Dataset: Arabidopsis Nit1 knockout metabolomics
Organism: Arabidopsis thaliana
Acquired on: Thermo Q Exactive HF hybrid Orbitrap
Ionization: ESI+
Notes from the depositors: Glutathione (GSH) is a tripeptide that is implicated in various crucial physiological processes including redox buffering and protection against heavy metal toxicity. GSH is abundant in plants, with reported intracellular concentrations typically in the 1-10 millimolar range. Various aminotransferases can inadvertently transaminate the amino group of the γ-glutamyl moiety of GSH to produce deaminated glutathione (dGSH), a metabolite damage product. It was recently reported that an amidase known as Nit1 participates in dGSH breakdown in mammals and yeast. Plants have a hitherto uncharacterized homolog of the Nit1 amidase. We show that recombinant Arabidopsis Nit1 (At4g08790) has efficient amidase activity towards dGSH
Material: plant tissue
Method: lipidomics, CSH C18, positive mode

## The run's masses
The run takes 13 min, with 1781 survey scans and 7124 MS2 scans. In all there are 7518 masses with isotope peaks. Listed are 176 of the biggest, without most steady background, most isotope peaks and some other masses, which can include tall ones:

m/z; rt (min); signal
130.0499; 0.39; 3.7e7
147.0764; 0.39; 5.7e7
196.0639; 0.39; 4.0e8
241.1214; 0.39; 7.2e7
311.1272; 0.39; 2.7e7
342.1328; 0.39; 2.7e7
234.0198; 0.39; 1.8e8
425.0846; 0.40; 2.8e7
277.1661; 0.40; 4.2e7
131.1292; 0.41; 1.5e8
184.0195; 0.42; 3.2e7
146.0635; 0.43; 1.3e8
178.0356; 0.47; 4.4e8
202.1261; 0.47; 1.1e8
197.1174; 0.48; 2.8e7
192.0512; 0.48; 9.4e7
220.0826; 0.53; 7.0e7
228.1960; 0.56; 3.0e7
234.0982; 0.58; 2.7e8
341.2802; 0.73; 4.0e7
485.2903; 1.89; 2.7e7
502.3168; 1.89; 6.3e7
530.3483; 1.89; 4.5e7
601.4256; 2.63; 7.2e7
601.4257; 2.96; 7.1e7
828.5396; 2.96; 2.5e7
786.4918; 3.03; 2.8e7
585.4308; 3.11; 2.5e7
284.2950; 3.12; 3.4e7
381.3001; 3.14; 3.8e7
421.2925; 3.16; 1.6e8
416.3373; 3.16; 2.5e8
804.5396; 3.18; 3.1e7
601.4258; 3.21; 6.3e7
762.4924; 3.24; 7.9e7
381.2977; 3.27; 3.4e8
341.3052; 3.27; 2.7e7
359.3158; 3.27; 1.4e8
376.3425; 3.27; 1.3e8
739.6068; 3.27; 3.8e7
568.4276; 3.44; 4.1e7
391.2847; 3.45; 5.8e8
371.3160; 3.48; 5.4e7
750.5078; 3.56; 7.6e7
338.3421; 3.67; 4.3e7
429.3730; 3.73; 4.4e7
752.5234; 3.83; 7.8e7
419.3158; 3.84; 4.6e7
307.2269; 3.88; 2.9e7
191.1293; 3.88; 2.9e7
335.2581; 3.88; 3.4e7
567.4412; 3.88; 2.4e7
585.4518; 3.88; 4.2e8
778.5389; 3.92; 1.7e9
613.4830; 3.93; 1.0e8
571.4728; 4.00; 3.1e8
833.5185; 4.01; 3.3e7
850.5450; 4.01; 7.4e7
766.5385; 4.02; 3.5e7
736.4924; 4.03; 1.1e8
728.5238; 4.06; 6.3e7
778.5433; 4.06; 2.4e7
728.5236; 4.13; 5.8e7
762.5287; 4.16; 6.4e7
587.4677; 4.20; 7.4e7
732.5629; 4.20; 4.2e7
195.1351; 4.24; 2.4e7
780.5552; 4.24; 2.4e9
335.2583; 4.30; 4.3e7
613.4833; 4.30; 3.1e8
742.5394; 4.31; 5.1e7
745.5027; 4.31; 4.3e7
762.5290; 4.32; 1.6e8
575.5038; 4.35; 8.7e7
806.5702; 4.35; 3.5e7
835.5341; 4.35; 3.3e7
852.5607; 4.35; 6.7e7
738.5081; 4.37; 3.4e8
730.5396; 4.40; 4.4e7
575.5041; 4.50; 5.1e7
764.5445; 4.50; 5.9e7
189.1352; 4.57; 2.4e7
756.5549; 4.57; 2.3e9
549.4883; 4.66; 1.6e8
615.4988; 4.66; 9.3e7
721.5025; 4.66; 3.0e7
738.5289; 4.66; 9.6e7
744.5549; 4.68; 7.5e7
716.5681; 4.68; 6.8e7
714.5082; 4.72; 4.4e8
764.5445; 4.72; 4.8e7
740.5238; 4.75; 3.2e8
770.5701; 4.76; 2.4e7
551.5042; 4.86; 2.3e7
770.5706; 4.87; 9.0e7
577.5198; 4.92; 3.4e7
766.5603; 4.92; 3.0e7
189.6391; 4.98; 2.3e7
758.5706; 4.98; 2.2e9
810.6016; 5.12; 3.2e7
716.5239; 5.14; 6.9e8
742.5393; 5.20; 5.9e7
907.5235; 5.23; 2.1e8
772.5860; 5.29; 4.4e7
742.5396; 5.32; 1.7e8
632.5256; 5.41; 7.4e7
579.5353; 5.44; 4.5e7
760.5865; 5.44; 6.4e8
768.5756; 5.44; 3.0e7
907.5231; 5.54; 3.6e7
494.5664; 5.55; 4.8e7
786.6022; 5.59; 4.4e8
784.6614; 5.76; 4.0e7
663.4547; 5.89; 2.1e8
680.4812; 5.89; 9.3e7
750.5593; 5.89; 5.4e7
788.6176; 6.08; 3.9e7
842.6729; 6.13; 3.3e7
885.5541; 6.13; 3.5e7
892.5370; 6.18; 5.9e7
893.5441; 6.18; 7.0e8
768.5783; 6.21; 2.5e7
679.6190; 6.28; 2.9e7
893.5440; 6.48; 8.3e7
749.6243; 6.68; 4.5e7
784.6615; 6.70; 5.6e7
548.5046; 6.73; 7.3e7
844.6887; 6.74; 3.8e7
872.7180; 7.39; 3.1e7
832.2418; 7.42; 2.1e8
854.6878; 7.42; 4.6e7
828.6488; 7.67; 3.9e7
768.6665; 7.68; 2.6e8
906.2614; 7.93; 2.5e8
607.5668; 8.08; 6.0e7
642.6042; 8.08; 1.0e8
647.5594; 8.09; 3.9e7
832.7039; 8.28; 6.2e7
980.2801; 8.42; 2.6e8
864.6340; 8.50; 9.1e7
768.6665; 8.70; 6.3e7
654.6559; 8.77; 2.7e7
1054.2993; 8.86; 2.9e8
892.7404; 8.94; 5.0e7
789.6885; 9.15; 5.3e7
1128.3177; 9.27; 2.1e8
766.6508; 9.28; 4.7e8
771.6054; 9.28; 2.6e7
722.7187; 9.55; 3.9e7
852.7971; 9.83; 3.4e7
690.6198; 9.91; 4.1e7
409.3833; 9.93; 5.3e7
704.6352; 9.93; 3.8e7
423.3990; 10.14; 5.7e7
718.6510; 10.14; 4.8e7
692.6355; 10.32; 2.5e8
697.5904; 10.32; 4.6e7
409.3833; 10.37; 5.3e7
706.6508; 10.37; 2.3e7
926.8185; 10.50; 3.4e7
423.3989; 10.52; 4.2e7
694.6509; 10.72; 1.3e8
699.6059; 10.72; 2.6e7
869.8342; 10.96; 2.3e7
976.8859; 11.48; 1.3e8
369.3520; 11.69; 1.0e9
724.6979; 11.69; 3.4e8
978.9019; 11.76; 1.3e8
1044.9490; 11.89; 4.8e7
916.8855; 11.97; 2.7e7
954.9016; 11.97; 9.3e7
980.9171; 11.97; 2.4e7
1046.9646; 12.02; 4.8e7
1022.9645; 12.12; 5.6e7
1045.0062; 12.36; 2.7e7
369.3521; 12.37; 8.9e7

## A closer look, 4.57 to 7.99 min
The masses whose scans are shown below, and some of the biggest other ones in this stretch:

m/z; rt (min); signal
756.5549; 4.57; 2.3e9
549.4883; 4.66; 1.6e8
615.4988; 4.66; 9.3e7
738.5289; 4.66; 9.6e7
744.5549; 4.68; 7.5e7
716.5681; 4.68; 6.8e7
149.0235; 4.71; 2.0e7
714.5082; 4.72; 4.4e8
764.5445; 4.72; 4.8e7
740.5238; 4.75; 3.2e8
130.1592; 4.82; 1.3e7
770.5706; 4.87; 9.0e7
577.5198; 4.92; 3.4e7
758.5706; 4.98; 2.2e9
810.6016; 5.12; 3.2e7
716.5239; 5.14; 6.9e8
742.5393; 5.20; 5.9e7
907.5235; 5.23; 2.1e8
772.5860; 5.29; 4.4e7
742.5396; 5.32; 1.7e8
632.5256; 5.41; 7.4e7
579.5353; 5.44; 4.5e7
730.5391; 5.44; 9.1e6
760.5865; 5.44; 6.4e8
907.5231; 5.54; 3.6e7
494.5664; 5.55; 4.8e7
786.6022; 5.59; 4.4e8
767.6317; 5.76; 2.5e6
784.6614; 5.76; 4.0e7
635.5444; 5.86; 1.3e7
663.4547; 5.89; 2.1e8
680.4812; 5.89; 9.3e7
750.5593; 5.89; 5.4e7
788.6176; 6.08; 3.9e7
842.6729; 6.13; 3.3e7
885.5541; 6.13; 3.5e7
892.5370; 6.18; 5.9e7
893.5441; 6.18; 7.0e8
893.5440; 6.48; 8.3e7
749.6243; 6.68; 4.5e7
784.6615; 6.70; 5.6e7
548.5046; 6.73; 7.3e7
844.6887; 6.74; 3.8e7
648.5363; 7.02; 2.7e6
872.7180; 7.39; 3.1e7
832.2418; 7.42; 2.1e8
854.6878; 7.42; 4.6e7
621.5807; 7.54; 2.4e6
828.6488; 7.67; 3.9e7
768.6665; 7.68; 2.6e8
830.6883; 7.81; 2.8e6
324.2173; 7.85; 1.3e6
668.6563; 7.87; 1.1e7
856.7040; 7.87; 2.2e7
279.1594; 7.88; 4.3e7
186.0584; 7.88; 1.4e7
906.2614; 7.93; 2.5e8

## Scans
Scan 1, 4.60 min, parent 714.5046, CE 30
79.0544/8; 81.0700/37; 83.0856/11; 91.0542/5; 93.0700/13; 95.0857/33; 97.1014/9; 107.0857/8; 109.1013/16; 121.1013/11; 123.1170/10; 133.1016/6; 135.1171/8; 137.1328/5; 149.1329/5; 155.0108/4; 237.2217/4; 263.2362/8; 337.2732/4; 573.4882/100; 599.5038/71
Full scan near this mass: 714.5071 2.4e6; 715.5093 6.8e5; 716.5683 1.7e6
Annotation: C39H73NO8P+; most likely C39H72NO8P as [M+H]+. No structure assigned.
Peaks:
- 573.4882 C37H65O4+
- 337.2732 C21H37O3+
- 237.2217 C16H29O+
- 155.0108 C3H8O5P+
- 149.1329 C11H17+
- 137.1328 C10H17+
- 135.1171 C10H15+
- 133.1016 C10H13+
- 123.1170 C9H15+
- 109.1013 C8H13+
- 107.0857 C8H11+
- 97.1014 C7H13+
- 95.0857 C7H11+
- 93.0700 C7H9+
- 91.0542 C7H7+
- 83.0856 C6H11+
- 81.0700 C6H9+
- 79.0544 C6H7+

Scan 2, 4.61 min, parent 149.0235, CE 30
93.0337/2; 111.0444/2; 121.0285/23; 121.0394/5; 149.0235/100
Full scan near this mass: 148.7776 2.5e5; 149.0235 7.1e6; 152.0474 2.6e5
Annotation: The ion is C8H5O3+.
Peaks:
- 149.0235 C8H5O3+ (precursor)
- 121.0285 C7H5O2+ (CO lost)
- 93.0337 C6H5O+ (C2O2 lost)

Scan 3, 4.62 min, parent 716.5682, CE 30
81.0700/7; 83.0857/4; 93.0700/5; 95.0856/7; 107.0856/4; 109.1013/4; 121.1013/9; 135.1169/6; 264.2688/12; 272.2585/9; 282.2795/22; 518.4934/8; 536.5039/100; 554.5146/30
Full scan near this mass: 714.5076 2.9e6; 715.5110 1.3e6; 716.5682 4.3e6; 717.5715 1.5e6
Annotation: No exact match. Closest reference: HexCer 34:0;O4 ([M+H]+ 734.5777), shifted by -18.0106 (-H2O). (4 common, 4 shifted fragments) Ion formula C40H78NO9+. Treat the relationship as a lead only.
Peaks:
- 536.5039 C34H66NO3+
- 518.4934 C34H64NO2+
- 282.2795 C18H36NO+
- 272.2585 C16H34NO2+
- 264.2688 C18H34N+

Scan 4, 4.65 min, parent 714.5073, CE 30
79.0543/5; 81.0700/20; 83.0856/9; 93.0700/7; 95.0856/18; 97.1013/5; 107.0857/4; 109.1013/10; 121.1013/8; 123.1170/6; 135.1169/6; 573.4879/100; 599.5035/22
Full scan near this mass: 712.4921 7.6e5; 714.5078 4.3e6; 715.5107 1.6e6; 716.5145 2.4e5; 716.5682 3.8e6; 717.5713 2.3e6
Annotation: Lipid: PE 34:3 (C39H72NO8P, [M+H]+).
Peaks:
- 573.4879 C37H65O4+
- 135.1169 C10H15+
- 123.1170 C9H15+
- 109.1013 C8H13+
- 107.0857 C8H11+
- 97.1013 C7H13+
- 95.0856 C7H11+
- 93.0700 C7H9+
- 83.0856 C6H11+
- 81.0700 C6H9+
- 79.0543 C6H7+

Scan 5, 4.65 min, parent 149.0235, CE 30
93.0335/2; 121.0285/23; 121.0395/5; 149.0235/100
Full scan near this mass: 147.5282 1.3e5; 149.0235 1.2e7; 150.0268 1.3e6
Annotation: The ion is C8H5O3+.
Peaks:
- 149.0235 C8H5O3+ (precursor)
- 121.0285 C7H5O2+ (CO lost)
- 93.0335 C6H5O+ (C2O2 lost)

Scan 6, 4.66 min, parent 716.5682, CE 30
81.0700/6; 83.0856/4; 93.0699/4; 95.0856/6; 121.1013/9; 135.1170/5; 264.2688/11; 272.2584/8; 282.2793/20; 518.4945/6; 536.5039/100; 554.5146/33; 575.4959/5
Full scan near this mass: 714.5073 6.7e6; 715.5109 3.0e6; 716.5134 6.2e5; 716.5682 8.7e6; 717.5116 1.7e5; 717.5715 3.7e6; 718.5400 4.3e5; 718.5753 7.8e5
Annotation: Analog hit: HexCer 34:0;O4 | [M+H]+ | delta -18.0106 | -H2O. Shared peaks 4, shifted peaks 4. Ion formula C40H78NO9+. The formula is firmer than the structure.
Peaks:
- 536.5039 C34H66NO3+
- 518.4945 C34H64NO2+
- 282.2793 C18H36NO+
- 272.2584 C16H34NO2+
- 264.2688 C18H34N+

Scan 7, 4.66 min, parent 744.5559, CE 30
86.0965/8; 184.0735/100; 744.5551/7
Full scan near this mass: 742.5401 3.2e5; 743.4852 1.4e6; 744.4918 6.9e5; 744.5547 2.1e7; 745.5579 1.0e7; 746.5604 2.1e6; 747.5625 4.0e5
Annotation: C41H79NO8P+; most likely C41H78NO8P as [M+H]+. No structure assigned.
Peaks:
- 744.5551 C41H79NO8P+ (precursor)
- 184.0735 C5H15NO4P+
- 86.0965 C5H12N+

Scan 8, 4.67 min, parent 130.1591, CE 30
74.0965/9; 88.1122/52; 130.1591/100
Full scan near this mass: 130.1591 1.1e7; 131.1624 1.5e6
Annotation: The ion is C8H20N+.
Peaks:
- 130.1591 C8H20N+ (precursor)
- 88.1122 C5H14N+ (C3H6 lost)
- 74.0965 C4H12N+ (C4H8 lost)

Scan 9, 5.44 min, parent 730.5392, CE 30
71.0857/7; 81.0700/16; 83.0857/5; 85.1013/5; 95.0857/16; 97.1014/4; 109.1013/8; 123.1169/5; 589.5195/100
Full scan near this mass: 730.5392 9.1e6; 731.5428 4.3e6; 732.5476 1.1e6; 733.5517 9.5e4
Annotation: PE 35:2, C40H76NO8P, [M+H]+; phosphatidylethanolamine by its class-specific fragments.
Peaks:
- 589.5195 C38H69O4+
- 123.1169 C9H15+
- 109.1013 C8H13+
- 97.1014 C7H13+
- 95.0857 C7H11+
- 85.1013 C6H13+
- 83.0857 C6H11+
- 81.0700 C6H9+
- 71.0857 C5H11+

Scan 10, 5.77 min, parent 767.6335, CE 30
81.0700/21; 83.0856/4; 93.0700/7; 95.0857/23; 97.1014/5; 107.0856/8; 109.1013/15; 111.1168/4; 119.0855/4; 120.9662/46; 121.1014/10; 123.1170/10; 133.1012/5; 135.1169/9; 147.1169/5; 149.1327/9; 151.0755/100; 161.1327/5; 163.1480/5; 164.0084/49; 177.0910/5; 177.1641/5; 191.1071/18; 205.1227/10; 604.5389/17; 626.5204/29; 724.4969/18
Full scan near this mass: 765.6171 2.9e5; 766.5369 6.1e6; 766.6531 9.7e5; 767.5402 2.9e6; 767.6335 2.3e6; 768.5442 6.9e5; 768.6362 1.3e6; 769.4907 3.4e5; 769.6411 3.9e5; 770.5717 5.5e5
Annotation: Ion formula probably C53H83O3+. The spectrum may be mixed.
Peaks:
- 205.1227 C13H17O2+
- 191.1071 C12H15O2+
- 177.1641 C13H21+
- 177.0910 C11H13O2+
- 163.1480 C12H19+
- 161.1327 C12H17+
- 151.0755 C9H11O2+
- 149.1327 C11H17+
- 147.1169 C11H15+
- 135.1169 C10H15+
- 133.1012 C10H13+
- 123.1170 C9H15+
- 119.0855 C9H11+
- 111.1168 C8H15+
- 109.1013 C8H13+
- 107.0856 C8H11+
- 97.1014 C7H13+
- 95.0857 C7H11+
- 93.0700 C7H9+
- 83.0856 C6H11+
- 81.0700 C6H9+

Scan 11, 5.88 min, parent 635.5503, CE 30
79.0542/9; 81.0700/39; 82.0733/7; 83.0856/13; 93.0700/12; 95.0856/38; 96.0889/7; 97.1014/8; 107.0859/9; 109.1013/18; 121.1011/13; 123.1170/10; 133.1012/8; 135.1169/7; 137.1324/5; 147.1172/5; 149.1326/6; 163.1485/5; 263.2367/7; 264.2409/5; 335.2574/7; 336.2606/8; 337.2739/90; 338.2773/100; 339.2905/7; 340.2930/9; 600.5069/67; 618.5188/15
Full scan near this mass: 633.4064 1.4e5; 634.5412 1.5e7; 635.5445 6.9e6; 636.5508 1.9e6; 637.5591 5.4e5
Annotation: By mass alone: 163.1485 C12H19+, 149.1326 C11H17+, 147.1172 C11H15+, 137.1324 C10H17+, 135.1169 C10H15+, 133.1012 C10H13+, 123.1170 C9H15+, 109.1013 C8H13+, 107.0859 C8H11+, 97.1014 C7H13+, 95.0856 C7H11+, 93.0700 C7H9+, 83.0856 C6H11+, 81.0700 C6H9+, 79.0542 C6H7+. No formula scored well. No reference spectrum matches.

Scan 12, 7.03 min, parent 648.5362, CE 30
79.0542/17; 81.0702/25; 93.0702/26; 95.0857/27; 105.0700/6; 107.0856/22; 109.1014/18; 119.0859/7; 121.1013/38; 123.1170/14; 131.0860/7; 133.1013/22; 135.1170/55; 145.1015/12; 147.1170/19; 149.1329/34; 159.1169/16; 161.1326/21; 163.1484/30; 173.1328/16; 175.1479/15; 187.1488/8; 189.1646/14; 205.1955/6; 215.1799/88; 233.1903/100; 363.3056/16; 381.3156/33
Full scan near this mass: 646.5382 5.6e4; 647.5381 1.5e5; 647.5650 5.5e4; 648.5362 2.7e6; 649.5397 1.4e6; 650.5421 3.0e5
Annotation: Candidate ion formulas, none certain: C43H70NO3+, score 0.84. If C43H70NO3+: assigned ions: 381.3156 C27H41O+, 363.3056 C27H39+, 233.1903 C16H25O+, 215.1799 C16H23+, 205.1955 C15H25+, 189.1646 C14H21+, 187.1488 C14H19+, 175.1479 C13H19+, 173.1328 C13H17+, 163.1484 C12H19+, 161.1326 C12H17+, 159.1169 C12H15+, 149.1329 C11H17+, 147.1170 C11H15+, 145.1015 C11H13+, 135.1170 C10H15+, 133.1013 C10H13+, 131.0860 C10H11+, 123.1170 C9H15+, 119.0859 C9H11+, 109.1014 C8H13+, 107.0856 C8H11+, 105.0700 C8H9+, 95.0857 C7H11+, 93.0702 C7H9+, 81.0702 C6H9+, 79.0542 C6H7+. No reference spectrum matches.

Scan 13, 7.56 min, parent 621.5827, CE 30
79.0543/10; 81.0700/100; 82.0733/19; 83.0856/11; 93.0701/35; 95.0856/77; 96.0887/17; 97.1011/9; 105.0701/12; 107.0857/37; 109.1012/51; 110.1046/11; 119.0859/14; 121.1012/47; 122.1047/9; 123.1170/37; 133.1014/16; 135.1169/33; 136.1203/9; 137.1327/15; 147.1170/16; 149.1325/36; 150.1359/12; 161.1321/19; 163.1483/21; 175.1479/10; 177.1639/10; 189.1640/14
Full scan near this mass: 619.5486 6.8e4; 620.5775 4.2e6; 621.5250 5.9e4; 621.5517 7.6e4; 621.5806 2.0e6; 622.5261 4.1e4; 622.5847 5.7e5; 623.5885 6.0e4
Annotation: Ion formula probably C43H74NO+. What was isolated is the M+1 isotope of that ion.

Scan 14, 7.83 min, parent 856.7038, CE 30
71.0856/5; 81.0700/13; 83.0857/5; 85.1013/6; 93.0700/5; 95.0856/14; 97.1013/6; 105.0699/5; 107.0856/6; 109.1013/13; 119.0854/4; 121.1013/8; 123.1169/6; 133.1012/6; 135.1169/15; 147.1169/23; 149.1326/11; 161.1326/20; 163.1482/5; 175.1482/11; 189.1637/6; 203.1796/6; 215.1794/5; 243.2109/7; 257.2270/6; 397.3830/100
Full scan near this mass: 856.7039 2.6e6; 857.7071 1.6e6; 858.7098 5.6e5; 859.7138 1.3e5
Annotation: [M+NH4]+ of C53H90O7; a weak lead is CCCCCCC=CCC=CCCCCCCC(=O)OCC1OC(OC2CCC3(C)C(=CCC4C3CCC3(C)C(C(C)CCC(CC)C(C)C)CCC43)C2)C(O)C(O)C1O or something close to it. Class: Steroids and steroid derivatives.
Peaks:
- 397.3830 C29H49+
- 257.2270 C19H29+
- 243.2109 C18H27+
- 215.1794 C16H23+
- 203.1796 C15H23+
- 189.1637 C14H21+
- 175.1482 C13H19+
- 163.1482 C12H19+
- 161.1326 C12H17+
- 149.1326 C11H17+
- 147.1169 C11H15+
- 135.1169 C10H15+
- 133.1012 C10H13+
- 123.1169 C9H15+
- 119.0854 C9H11+
- 109.1013 C8H13+
- 107.0856 C8H11+
- 105.0699 C8H9+
- 97.1013 C7H13+
- 95.0856 C7H11+
- 93.0700 C7H9+
- 85.1013 C6H13+
- 83.0857 C6H11+
- 81.0700 C6H9+
- 71.0856 C5H11+
Ranked candidates for C53H90O7 [M+NH4]+:
- CCCCCCC=CCC=CCCCCCCC(=O)OCC1OC(OC2CCC3(C)C(=CCC4C3CCC3(C)C(C(C)CCC(CC)C(C)C)CCC43)C2)C(O)C(O)C1O 0.21
- CCCCCC=CCC=CCCCCCCCC(=O)OC1C(O)C(CO)OC(OC2CCC3(C)C(=CCC4C3CCC3(C)C(C(C)CCC(CC)C(C)C)CCC43)C2)C1O 0.05
- something else 0.74

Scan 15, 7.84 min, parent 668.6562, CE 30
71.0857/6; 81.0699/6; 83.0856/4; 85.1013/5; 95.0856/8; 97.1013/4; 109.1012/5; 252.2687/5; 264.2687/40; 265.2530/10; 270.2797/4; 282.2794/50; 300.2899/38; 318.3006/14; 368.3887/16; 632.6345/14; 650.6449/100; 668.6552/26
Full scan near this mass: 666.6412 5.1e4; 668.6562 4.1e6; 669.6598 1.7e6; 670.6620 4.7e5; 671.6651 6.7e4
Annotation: Probably Cer 42:0;O3, C42H85NO4, as [M+H]+.
Peaks:
- 668.6552 C42H86NO4+ (precursor)
- 650.6449 C42H84NO3+ (H2O lost)
- 632.6345 C42H82NO2+ (2 H2O lost)
- 368.3887 C24H50NO+
- 318.3006 C18H40NO3+
- 300.2899 C18H38NO2+
- 282.2794 C18H36NO+
- 270.2797 C17H36NO+
- 265.2530 C18H33O+
- 264.2687 C18H34N+
- 252.2687 C17H34N+
- 109.1012 C8H13+
- 97.1013 C7H13+
- 95.0856 C7H11+
- 85.1013 C6H13+
- 83.0856 C6H11+
- 81.0699 C6H9+
- 71.0857 C5H11+

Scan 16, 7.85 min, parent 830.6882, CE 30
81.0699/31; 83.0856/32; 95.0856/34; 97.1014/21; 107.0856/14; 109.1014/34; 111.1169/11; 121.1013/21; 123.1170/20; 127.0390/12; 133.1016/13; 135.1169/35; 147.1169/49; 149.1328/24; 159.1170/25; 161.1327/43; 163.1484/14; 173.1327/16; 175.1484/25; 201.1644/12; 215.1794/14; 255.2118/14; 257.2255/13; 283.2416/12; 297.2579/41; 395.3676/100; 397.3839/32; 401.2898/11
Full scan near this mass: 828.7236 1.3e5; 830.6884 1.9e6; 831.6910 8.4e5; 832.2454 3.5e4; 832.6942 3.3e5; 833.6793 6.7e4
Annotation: [M+NH4]+ of C51H88O7; a weak lead is 16:0-Glc-Stigmasterol, CCCCCCCCCCCCCCCC(=O)OCC1OC(OC2CCC3(C)C(=CCC4C3CCC3(C)C(C(C)C=CC(CC)C(C)C)CCC43)C2)C(O)C(O)C1O or something close to it.
Peaks:
- 401.2898 C22H41O6+
- 397.3839 C29H49+
- 395.3676 C29H47+
- 297.2579 C22H33+
- 283.2416 C21H31+
- 255.2118 C19H27+
- 215.1794 C16H23+
- 201.1644 C15H21+
- 175.1484 C13H19+
- 173.1327 C13H17+
- 163.1484 C12H19+
- 161.1327 C12H17+
- 159.1170 C12H15+
- 149.1328 C11H17+
- 147.1169 C11H15+
- 135.1169 C10H15+
- 133.1016 C10H13+
- 127.0390 C6H7O3+
- 123.1170 C9H15+
- 111.1169 C8H15+
- 109.1014 C8H13+
- 107.0856 C8H11+
- 97.1014 C7H13+
- 95.0856 C7H11+
- 83.0856 C6H11+
- 81.0699 C6H9+

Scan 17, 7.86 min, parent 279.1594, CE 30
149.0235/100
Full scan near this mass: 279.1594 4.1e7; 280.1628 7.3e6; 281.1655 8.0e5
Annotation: [M+H]+ of C16H22O4; a weak lead is Dibutyl phthalate, CCCCOC(=O)c1ccccc1C(=O)OCCCC or something close to it.
Peaks:
- 149.0235 C8H5O3+
Ranked candidates for C16H22O4 [M+H]+:
- Dibutyl phthalate, CCCCOC(=O)c1ccccc1C(=O)OCCCC 0.47
- Diisobutyl phthalate, CC(C)COC(=O)c1ccccc1C(=O)OCC(C)C 0.05
- Octyl hydrogen phthalate, CCCCCCCCOC(=O)c1ccccc1C(=O)O 0.05
- something else 0.43

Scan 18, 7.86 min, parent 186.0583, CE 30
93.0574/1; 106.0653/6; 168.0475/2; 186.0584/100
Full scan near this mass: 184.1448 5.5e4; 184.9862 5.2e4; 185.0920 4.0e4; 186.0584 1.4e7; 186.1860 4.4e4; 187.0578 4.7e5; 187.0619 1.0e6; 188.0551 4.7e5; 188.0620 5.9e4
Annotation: Ion formula probably C8H12NO2S+. The call may need more than this one scan.
Peaks:
- 186.0584 C8H12NO2S+ (precursor)
- 168.0475 C8H10NOS+ (H2O lost)
- 106.0653 C7H8N+ (CH4O2S lost)
- 93.0574 C6H7N+•

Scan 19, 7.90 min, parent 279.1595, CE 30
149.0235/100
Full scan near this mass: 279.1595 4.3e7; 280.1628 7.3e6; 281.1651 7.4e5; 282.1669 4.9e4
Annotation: [M+H]+ of C16H22O4; a weak lead is Dibutyl phthalate, CCCCOC(=O)c1ccccc1C(=O)OCCCC or something close to it.
Peaks:
- 149.0235 C8H5O3+
Ranked candidates for C16H22O4 [M+H]+:
- Dibutyl phthalate, CCCCOC(=O)c1ccccc1C(=O)OCCCC 0.48
- Diisobutyl phthalate, CC(C)COC(=O)c1ccccc1C(=O)OCC(C)C 0.07
- Octyl hydrogen phthalate, CCCCCCCCOC(=O)c1ccccc1C(=O)O 0.06
- something else 0.39

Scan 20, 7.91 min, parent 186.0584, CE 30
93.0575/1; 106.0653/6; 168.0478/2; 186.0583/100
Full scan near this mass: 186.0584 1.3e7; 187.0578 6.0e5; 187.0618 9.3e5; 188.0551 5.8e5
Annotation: Ion formula probably C8H12NO2S+. The call may need more than this one scan.
Peaks:
- 186.0583 C8H12NO2S+ (precursor)
- 168.0478 C8H10NOS+ (H2O lost)
- 106.0653 C7H8N+ (CH4O2S lost)
- 93.0575 C6H7N+•

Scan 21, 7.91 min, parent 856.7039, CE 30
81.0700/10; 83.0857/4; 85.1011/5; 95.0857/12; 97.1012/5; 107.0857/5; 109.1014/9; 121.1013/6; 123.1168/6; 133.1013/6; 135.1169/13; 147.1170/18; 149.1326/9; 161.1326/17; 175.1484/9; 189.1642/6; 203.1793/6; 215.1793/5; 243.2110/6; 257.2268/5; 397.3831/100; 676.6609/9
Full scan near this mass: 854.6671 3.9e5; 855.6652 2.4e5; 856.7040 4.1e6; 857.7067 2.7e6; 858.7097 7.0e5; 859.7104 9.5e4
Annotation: [M+NH4]+ of C53H90O7; a weak lead is CCCCCCC=CCC=CCCCCCCC(=O)OCC1OC(OC2CCC3(C)C(=CCC4C3CCC3(C)C(C(C)CCC(CC)C(C)C)CCC43)C2)C(O)C(O)C1O or something close to it.
Peaks:
- 676.6609 C44H86NO3+
- 397.3831 C29H49+
- 257.2268 C19H29+
- 243.2110 C18H27+
- 215.1793 C16H23+
- 203.1793 C15H23+
- 189.1642 C14H21+
- 175.1484 C13H19+
- 161.1326 C12H17+
- 149.1326 C11H17+
- 147.1170 C11H15+
- 135.1169 C10H15+
- 133.1013 C10H13+
- 123.1168 C9H15+
- 109.1014 C8H13+
- 107.0857 C8H11+
- 97.1012 C7H13+
- 95.0857 C7H11+
- 85.1011 C6H13+
- 83.0857 C6H11+
- 81.0700 C6H9+
Ranked candidates for C53H90O7 [M+NH4]+:
- CCCCCCC=CCC=CCCCCCCC(=O)OCC1OC(OC2CCC3(C)C(=CCC4C3CCC3(C)C(C(C)CCC(CC)C(C)C)CCC43)C2)C(O)C(O)C1O 0.21
- CCCCCC=CCC=CCCCCCCCC(=O)OC1C(O)C(CO)OC(OC2CCC3(C)C(=CCC4C3CCC3(C)C(C(C)CCC(CC)C(C)C)CCC43)C2)C1O 0.05
- something else 0.74

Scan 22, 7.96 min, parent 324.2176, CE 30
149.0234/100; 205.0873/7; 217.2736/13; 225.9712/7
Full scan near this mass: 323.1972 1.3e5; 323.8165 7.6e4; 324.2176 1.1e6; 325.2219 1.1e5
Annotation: C18H30NO4+; most likely C18H26O4 as [M+NH4]+. No structure assigned. A better scan would help confirm this.
Peaks:
- 149.0234 C8H5O3+

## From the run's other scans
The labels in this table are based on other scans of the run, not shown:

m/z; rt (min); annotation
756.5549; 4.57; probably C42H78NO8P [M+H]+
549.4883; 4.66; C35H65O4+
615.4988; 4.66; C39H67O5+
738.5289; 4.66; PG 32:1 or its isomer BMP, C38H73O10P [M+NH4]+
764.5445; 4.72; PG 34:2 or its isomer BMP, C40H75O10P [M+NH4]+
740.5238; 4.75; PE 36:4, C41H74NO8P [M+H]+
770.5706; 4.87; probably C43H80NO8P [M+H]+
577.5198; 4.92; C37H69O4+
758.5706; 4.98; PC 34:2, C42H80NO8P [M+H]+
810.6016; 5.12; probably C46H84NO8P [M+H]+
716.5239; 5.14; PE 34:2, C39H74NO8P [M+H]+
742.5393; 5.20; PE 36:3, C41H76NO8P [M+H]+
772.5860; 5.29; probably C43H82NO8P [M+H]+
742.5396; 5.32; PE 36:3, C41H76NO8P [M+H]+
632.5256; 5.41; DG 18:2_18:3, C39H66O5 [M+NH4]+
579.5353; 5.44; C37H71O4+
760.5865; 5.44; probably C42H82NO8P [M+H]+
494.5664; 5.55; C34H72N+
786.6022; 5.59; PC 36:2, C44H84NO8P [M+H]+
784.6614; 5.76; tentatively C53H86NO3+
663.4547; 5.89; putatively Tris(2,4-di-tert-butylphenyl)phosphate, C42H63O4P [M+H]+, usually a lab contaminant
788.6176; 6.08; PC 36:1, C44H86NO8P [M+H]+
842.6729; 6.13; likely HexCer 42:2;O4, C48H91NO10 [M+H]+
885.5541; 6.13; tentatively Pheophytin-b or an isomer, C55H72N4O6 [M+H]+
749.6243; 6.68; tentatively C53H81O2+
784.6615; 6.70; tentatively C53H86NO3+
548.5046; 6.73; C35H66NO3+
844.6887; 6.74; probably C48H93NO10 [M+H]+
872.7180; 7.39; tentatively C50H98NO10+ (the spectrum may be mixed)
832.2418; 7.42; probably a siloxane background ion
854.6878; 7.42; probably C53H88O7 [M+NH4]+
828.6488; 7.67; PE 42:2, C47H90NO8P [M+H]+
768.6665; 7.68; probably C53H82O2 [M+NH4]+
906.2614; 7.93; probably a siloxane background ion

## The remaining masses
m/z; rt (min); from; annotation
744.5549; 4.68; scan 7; probably C41H78NO8P [M+H]+
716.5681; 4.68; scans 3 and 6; C40H78NO9+
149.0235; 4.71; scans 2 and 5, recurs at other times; C8H5O3+ (perhaps background, or a peak's tail)
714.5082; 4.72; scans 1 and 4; PE 34:3, C39H72NO8P [M+H]+
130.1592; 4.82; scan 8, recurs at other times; C8H20N+ (perhaps background, or a peak's tail)
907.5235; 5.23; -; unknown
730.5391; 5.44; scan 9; PE 35:2, C40H76NO8P [M+H]+
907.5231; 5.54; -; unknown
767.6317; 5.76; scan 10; tentatively C53H83O3+ (the spectrum may be mixed)
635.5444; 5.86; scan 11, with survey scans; probably an isotope peak of 634.5413
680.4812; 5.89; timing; probably [M+NH4]+ of the molecule that gives 663.4547 (putatively Tris(2,4-di-tert-butylphenyl)phosphate), usually a lab contaminant
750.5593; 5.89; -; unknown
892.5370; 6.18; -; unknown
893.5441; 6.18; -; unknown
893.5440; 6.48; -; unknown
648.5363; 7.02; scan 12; unknown
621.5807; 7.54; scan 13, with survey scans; probably an isotope peak of 620.5773
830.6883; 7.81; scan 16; tentatively 16:0-Glc-Stigmasterol or an isomer, C51H88O7 [M+NH4]+
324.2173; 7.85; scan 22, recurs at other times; probably C18H26O4 [M+NH4]+ (perhaps background, or a peak's tail)
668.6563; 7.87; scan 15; likely Cer 42:0;O3, C42H85NO4 [M+H]+
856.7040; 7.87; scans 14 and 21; tentatively CCCCCCC=CCC=CCCCCCCC(=O)OCC1OC(OC2CCC3(C)C(=CCC4C3CCC3(C)C(C(C)CCC(CC)C(C)C)CCC43)C2)C(O)C(O)C1O or an isomer, C53H90O7 [M+NH4]+
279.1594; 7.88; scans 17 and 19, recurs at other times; tentatively Dibutyl phthalate or an isomer, C16H22O4 [M+H]+, usually a lab contaminant (perhaps background, or a peak's tail)
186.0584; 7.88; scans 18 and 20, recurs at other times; tentatively C8H12NO2S+ (perhaps background, or a peak's tail)

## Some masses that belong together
- At 5.89 min, 2 masses probably come from one molecule, putatively Tris(2,4-di-tert-butylphenyl)phosphate (C42H63O4P), usually a lab contaminant: 663.4547 [M+H]+ and 680.4812 [M+NH4]+.